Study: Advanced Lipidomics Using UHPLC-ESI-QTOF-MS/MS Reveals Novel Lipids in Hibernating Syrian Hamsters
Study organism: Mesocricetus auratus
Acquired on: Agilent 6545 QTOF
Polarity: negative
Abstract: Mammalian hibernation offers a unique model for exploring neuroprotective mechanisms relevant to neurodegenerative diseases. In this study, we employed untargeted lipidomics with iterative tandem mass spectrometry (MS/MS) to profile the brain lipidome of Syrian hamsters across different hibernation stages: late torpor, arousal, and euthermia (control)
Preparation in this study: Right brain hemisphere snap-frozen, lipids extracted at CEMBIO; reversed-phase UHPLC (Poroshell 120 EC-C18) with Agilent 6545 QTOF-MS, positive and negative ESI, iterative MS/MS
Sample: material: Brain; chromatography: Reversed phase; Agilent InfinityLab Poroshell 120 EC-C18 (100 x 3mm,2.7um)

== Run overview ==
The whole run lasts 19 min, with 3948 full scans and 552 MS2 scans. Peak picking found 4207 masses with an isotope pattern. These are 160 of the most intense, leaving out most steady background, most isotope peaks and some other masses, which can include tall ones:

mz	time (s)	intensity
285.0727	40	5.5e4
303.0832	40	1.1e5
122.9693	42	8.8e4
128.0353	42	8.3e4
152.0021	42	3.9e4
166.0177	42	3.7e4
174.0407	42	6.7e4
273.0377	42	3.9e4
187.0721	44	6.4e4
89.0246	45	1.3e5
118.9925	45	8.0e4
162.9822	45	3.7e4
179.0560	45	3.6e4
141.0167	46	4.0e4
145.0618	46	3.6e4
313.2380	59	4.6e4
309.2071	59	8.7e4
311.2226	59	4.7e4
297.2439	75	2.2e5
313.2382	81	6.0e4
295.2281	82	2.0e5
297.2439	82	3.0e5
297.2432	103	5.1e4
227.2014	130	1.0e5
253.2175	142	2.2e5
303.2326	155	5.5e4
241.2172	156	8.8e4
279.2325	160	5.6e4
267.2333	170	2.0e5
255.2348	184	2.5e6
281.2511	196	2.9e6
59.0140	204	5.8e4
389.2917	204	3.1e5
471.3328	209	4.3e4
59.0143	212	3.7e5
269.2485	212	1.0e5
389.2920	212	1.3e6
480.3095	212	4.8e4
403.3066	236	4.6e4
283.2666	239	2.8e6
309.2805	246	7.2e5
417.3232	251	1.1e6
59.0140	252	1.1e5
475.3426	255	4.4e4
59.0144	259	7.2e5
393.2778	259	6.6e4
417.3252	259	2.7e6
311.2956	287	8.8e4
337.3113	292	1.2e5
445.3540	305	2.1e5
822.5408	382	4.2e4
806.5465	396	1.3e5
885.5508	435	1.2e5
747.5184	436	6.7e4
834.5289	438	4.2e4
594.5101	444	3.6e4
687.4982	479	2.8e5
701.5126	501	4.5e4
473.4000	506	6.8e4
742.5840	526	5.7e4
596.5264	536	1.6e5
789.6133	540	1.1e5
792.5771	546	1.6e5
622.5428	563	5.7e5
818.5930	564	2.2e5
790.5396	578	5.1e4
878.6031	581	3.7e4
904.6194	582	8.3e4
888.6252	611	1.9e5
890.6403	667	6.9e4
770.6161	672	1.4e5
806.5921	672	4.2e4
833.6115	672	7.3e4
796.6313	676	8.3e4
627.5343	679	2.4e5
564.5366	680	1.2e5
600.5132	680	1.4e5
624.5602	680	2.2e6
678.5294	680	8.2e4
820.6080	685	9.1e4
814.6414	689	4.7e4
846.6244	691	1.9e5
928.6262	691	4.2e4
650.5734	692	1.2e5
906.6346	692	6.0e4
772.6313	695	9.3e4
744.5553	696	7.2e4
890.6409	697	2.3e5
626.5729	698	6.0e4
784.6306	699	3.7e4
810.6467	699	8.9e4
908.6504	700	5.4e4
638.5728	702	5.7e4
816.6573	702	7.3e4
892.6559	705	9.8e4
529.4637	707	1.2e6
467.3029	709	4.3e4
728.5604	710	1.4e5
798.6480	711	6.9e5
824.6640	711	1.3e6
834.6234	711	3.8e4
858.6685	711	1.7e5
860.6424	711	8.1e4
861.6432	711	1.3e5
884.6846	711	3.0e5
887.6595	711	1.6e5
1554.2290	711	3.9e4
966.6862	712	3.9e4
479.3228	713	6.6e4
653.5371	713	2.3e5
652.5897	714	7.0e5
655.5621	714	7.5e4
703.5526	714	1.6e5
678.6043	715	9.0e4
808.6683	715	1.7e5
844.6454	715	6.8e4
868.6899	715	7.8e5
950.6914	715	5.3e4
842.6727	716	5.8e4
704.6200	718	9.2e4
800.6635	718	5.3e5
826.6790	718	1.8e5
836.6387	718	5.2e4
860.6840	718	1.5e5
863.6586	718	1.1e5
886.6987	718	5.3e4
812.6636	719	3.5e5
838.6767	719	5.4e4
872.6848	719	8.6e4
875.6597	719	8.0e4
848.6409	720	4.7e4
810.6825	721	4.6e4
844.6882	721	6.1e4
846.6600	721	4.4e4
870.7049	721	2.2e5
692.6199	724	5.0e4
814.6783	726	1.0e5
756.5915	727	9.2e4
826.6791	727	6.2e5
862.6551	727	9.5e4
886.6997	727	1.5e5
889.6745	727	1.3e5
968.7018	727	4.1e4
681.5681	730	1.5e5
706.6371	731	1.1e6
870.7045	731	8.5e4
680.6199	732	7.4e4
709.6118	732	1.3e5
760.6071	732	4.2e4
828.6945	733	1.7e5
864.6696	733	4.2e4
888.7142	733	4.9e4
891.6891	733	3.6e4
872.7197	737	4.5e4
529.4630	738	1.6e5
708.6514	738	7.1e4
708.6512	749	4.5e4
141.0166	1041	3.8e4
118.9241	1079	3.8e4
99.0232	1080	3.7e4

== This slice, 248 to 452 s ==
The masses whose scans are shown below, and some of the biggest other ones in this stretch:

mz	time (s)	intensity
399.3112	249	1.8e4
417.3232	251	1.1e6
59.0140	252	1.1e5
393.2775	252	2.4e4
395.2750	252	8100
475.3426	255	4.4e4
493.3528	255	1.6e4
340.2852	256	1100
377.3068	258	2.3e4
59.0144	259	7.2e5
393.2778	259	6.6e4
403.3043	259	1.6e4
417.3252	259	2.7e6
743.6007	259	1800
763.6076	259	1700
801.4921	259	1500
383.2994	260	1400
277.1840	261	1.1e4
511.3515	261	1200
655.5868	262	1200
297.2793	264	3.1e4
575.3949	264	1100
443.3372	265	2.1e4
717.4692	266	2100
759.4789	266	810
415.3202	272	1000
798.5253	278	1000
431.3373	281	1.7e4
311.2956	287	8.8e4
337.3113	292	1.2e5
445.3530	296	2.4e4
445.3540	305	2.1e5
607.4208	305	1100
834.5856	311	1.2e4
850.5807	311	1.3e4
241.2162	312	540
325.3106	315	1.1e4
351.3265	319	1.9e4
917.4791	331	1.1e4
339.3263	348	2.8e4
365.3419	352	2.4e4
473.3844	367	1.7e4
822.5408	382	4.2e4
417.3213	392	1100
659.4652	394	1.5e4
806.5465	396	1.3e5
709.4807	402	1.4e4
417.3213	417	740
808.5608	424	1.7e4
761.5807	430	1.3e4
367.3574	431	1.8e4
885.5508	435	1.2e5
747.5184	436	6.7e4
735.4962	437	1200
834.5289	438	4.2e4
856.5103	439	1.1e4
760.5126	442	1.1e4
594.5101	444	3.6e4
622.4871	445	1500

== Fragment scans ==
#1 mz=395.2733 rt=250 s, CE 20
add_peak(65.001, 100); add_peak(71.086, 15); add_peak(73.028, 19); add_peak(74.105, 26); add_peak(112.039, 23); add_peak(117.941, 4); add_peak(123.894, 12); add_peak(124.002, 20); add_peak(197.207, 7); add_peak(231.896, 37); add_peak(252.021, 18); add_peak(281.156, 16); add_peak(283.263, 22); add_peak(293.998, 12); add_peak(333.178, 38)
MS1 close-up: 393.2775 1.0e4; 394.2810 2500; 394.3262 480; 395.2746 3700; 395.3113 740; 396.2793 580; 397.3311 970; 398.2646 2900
Unknown.

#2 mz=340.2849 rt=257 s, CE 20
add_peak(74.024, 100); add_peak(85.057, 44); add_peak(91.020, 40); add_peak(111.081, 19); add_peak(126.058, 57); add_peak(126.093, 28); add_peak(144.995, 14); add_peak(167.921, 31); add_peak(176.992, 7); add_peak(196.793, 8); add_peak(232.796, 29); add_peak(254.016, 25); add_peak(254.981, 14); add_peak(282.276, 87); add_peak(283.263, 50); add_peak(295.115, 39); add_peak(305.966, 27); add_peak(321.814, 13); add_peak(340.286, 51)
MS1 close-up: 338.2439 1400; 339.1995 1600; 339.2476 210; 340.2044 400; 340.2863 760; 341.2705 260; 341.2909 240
Tentative composition C20H38NO3-.

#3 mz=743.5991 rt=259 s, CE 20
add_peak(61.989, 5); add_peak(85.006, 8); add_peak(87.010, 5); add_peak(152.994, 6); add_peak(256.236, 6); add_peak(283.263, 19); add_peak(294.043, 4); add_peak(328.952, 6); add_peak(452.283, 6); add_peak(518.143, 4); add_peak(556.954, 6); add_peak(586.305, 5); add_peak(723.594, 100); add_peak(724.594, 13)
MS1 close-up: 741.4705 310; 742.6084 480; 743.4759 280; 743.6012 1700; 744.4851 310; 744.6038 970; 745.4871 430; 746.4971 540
Mass differences fit HF to 723.594.

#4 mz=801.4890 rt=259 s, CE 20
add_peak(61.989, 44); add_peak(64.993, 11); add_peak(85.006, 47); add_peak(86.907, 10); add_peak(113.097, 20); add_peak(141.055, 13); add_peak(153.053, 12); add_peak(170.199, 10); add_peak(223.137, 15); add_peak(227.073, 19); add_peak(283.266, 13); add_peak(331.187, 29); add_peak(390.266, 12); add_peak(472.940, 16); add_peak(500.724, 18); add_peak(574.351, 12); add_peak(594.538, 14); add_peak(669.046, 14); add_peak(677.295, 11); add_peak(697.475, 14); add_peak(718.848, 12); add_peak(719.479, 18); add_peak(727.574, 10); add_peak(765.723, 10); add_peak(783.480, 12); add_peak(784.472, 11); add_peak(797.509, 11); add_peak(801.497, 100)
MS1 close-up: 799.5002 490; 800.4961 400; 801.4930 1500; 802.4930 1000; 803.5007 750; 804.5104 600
Mass differences fit H2O to 783.480.

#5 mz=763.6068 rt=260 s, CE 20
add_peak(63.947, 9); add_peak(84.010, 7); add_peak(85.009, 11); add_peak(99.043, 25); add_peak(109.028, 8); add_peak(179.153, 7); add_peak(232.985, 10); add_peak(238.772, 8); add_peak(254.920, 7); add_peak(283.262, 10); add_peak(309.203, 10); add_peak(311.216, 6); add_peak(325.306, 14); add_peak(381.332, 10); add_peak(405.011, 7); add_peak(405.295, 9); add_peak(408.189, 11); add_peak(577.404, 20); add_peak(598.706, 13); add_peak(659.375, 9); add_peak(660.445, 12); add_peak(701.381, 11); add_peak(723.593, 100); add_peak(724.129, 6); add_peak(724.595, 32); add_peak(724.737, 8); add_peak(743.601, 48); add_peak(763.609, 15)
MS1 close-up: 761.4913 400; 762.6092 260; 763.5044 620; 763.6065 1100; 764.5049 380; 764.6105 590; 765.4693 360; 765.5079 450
Mass differences fit HF to 743.601.

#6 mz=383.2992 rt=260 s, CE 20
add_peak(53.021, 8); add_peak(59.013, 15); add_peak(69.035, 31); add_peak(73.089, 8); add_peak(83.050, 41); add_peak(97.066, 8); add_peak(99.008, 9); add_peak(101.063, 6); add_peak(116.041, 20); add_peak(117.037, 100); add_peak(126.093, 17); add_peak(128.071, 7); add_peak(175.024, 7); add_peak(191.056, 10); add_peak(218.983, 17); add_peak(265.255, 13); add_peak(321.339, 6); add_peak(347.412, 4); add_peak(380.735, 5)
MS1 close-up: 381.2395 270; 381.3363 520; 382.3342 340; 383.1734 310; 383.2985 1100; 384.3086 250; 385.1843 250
Unassigned.

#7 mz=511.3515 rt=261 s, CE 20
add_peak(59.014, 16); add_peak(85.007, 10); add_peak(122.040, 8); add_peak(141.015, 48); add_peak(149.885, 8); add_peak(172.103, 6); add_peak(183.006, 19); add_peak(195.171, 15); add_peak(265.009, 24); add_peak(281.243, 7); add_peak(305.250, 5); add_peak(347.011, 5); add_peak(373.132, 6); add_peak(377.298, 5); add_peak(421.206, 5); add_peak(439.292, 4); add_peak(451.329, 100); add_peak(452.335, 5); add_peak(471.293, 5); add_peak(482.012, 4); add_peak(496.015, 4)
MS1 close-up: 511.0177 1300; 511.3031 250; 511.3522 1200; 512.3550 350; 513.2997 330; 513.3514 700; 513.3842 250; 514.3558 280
Mass differences fit C2H4O2 to 451.329. The spectrum may be mixed.

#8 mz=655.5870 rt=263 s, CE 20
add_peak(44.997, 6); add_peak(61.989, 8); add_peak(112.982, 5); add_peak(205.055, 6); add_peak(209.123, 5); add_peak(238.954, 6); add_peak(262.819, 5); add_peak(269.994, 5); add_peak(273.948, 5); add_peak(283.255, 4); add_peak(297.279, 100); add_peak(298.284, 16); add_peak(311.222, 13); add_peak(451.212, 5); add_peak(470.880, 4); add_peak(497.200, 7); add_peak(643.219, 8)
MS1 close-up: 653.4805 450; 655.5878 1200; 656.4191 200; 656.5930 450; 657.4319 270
Tentative composition C40H79O6-.
Peak assignments: m/z 311.222 C18H31O4-; m/z 297.279 C19H37O2-; m/z 44.997 CHO2-

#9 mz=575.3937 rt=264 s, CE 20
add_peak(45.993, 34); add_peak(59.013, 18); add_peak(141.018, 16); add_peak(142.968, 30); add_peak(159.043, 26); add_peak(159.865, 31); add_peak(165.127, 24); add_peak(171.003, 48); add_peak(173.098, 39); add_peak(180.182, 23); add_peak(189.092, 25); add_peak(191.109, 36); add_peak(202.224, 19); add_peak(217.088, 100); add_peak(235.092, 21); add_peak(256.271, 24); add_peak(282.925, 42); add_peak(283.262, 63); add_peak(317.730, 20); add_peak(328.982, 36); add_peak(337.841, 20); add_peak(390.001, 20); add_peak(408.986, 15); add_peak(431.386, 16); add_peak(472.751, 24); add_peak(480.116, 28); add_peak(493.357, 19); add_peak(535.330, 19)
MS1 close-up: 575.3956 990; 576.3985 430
No confident match or formula.

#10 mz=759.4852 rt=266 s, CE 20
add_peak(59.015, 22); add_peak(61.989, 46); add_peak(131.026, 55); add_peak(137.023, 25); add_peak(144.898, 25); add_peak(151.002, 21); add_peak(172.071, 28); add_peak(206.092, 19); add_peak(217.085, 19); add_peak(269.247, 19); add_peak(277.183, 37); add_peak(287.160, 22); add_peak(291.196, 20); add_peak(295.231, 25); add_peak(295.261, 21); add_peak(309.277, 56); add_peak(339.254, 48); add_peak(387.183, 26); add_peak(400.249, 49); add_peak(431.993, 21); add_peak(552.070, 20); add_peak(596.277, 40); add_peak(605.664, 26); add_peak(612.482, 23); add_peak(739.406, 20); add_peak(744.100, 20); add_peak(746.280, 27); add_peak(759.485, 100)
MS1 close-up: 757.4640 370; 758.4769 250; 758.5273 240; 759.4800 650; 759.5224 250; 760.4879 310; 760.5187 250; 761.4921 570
No annotation.

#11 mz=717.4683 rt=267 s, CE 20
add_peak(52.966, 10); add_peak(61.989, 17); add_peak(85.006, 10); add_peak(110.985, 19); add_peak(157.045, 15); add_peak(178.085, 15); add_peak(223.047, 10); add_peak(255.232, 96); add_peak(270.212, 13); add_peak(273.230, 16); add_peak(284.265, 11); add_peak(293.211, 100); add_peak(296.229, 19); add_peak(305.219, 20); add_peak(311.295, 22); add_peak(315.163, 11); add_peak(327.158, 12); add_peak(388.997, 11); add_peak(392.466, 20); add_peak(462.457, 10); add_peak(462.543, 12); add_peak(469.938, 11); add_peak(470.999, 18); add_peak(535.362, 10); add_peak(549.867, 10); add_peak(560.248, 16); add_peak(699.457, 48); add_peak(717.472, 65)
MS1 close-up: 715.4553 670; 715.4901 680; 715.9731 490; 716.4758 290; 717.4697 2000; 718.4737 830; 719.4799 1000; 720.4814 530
Mass differences fit H2O to 699.457. Tentative formulas, best first: C40H65N2O9-, score 0.18.

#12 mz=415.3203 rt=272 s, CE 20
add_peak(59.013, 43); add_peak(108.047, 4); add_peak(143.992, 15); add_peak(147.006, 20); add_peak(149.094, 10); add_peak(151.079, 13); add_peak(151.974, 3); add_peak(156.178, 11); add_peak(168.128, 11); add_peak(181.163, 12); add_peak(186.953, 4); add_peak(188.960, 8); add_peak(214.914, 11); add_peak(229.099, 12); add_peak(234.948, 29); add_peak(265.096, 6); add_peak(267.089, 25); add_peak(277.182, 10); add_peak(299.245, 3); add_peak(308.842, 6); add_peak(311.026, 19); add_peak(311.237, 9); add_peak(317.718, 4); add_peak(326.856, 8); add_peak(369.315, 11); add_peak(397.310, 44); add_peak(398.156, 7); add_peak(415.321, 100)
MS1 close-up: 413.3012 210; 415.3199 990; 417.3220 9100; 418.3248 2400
Tentative composition C27H43O3-.

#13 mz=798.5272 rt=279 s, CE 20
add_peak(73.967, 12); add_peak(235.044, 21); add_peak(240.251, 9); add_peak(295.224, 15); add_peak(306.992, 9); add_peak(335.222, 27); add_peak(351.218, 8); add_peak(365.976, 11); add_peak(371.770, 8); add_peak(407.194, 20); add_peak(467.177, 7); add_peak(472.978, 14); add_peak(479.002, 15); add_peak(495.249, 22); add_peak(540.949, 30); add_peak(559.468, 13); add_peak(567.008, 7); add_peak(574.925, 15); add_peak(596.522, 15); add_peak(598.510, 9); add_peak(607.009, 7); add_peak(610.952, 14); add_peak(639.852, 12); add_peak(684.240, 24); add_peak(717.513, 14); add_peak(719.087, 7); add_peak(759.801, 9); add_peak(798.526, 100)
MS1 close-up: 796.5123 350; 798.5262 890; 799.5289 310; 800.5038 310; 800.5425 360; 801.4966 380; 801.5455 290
Tentative composition C43H77NO10P-.

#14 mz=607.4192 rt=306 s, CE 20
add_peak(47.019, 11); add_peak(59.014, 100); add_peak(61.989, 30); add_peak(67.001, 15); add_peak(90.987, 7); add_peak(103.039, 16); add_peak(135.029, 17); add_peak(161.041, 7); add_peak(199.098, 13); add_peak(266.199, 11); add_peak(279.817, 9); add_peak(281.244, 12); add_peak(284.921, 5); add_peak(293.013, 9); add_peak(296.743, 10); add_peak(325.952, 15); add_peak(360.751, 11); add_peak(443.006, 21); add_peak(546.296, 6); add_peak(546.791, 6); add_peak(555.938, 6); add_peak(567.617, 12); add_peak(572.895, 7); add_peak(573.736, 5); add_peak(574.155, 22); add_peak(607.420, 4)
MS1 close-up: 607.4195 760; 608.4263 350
No annotation.

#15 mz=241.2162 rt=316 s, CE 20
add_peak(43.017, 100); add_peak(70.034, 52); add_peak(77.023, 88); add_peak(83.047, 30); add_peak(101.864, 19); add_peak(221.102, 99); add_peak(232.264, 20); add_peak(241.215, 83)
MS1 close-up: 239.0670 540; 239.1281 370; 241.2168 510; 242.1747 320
No confident match or formula.

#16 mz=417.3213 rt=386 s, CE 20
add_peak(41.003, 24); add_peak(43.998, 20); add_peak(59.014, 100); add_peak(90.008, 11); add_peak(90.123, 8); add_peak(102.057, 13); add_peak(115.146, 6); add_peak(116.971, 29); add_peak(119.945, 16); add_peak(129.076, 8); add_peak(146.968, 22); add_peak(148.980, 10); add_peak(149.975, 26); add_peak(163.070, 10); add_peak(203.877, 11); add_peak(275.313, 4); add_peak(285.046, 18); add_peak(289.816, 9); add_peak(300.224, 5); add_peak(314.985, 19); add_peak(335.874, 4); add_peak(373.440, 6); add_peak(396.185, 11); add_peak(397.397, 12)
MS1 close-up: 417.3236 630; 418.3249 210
Not annotated.

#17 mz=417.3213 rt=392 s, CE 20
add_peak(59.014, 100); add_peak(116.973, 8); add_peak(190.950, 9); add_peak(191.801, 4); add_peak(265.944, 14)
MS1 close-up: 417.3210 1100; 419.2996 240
Tentative formulas, best first: C23H45O6-, score 0.13.

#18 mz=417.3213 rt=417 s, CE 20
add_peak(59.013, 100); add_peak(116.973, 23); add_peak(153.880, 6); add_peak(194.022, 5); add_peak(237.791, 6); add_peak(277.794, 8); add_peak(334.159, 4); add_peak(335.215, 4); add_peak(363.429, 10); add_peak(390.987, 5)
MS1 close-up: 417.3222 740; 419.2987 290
Tentative formulas, best first: C23H45O6-, score 0.08.

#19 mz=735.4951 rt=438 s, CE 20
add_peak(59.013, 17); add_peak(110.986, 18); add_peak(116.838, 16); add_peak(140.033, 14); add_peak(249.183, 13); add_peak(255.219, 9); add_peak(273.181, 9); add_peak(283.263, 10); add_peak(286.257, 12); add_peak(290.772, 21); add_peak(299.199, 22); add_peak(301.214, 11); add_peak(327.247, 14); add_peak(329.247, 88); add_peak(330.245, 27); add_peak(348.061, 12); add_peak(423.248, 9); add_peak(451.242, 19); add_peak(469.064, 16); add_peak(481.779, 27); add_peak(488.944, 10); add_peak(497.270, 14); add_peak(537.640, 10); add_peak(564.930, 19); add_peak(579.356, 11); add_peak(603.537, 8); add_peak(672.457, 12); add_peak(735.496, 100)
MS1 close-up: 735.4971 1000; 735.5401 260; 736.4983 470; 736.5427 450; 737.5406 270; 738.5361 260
A weak lead: PA 39:5, C42H73O8P, [M-H]-.
Peak assignments: m/z 735.496 C42H72O8P- precursor; m/z 603.537 C39H71O4-; m/z 497.270 C26H42O7P-; m/z 451.242 C21H40O8P-; m/z 423.248 C20H40O7P-; m/z 329.247 C22H33O2-; m/z 301.214 C20H29O2-; m/z 283.263 C18H35O2-; m/z 249.183 C16H25O2-; m/z 110.986 CH4O4P-; m/z 59.013 C2H3O2-

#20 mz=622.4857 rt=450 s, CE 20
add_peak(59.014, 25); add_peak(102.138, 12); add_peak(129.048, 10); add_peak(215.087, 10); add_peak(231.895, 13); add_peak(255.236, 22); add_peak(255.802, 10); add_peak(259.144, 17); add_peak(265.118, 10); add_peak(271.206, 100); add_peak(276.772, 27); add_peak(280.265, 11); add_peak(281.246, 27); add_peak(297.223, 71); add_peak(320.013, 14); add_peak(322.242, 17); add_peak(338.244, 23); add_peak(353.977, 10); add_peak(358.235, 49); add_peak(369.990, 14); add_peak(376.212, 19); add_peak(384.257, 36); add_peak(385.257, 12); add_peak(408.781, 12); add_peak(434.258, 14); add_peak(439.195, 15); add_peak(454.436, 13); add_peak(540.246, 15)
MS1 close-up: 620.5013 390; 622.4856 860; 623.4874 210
Unknown.

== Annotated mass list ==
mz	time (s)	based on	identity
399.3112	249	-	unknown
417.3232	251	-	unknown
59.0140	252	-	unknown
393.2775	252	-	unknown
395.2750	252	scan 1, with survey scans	probably an isotope peak of 393.2775
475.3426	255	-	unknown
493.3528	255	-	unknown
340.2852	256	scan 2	tentatively C20H38NO3-
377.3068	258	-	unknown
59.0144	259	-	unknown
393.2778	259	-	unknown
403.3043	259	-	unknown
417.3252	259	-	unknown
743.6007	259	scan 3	unknown
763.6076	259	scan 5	unknown
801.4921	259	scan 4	unknown
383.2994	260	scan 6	unknown
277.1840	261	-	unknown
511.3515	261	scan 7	unknown
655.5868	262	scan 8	tentatively C40H79O6-
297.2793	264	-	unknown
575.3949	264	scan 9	unknown
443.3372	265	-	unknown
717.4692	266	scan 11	unknown
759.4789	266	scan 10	unknown
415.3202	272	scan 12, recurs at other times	tentatively C27H43O3- (perhaps background, or a peak's tail)
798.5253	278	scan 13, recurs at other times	tentatively C43H77NO10P- (perhaps background, or a peak's tail)
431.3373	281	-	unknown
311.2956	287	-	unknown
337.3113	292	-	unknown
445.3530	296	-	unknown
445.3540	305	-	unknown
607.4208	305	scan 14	unknown
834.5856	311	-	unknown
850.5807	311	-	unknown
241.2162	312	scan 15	unknown
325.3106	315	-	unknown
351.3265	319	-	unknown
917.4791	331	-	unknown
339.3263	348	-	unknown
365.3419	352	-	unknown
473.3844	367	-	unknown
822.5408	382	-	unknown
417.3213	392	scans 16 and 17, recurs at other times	unknown (perhaps background, or a peak's tail)
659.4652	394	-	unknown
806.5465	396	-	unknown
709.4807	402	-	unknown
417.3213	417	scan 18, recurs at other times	unknown (perhaps background, or a peak's tail)
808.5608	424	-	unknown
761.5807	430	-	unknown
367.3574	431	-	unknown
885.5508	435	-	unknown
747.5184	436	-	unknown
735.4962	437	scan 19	tentatively PA 39:5, C42H73O8P [M-H]-
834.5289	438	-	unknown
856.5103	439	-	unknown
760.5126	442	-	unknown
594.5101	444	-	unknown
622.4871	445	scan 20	unknown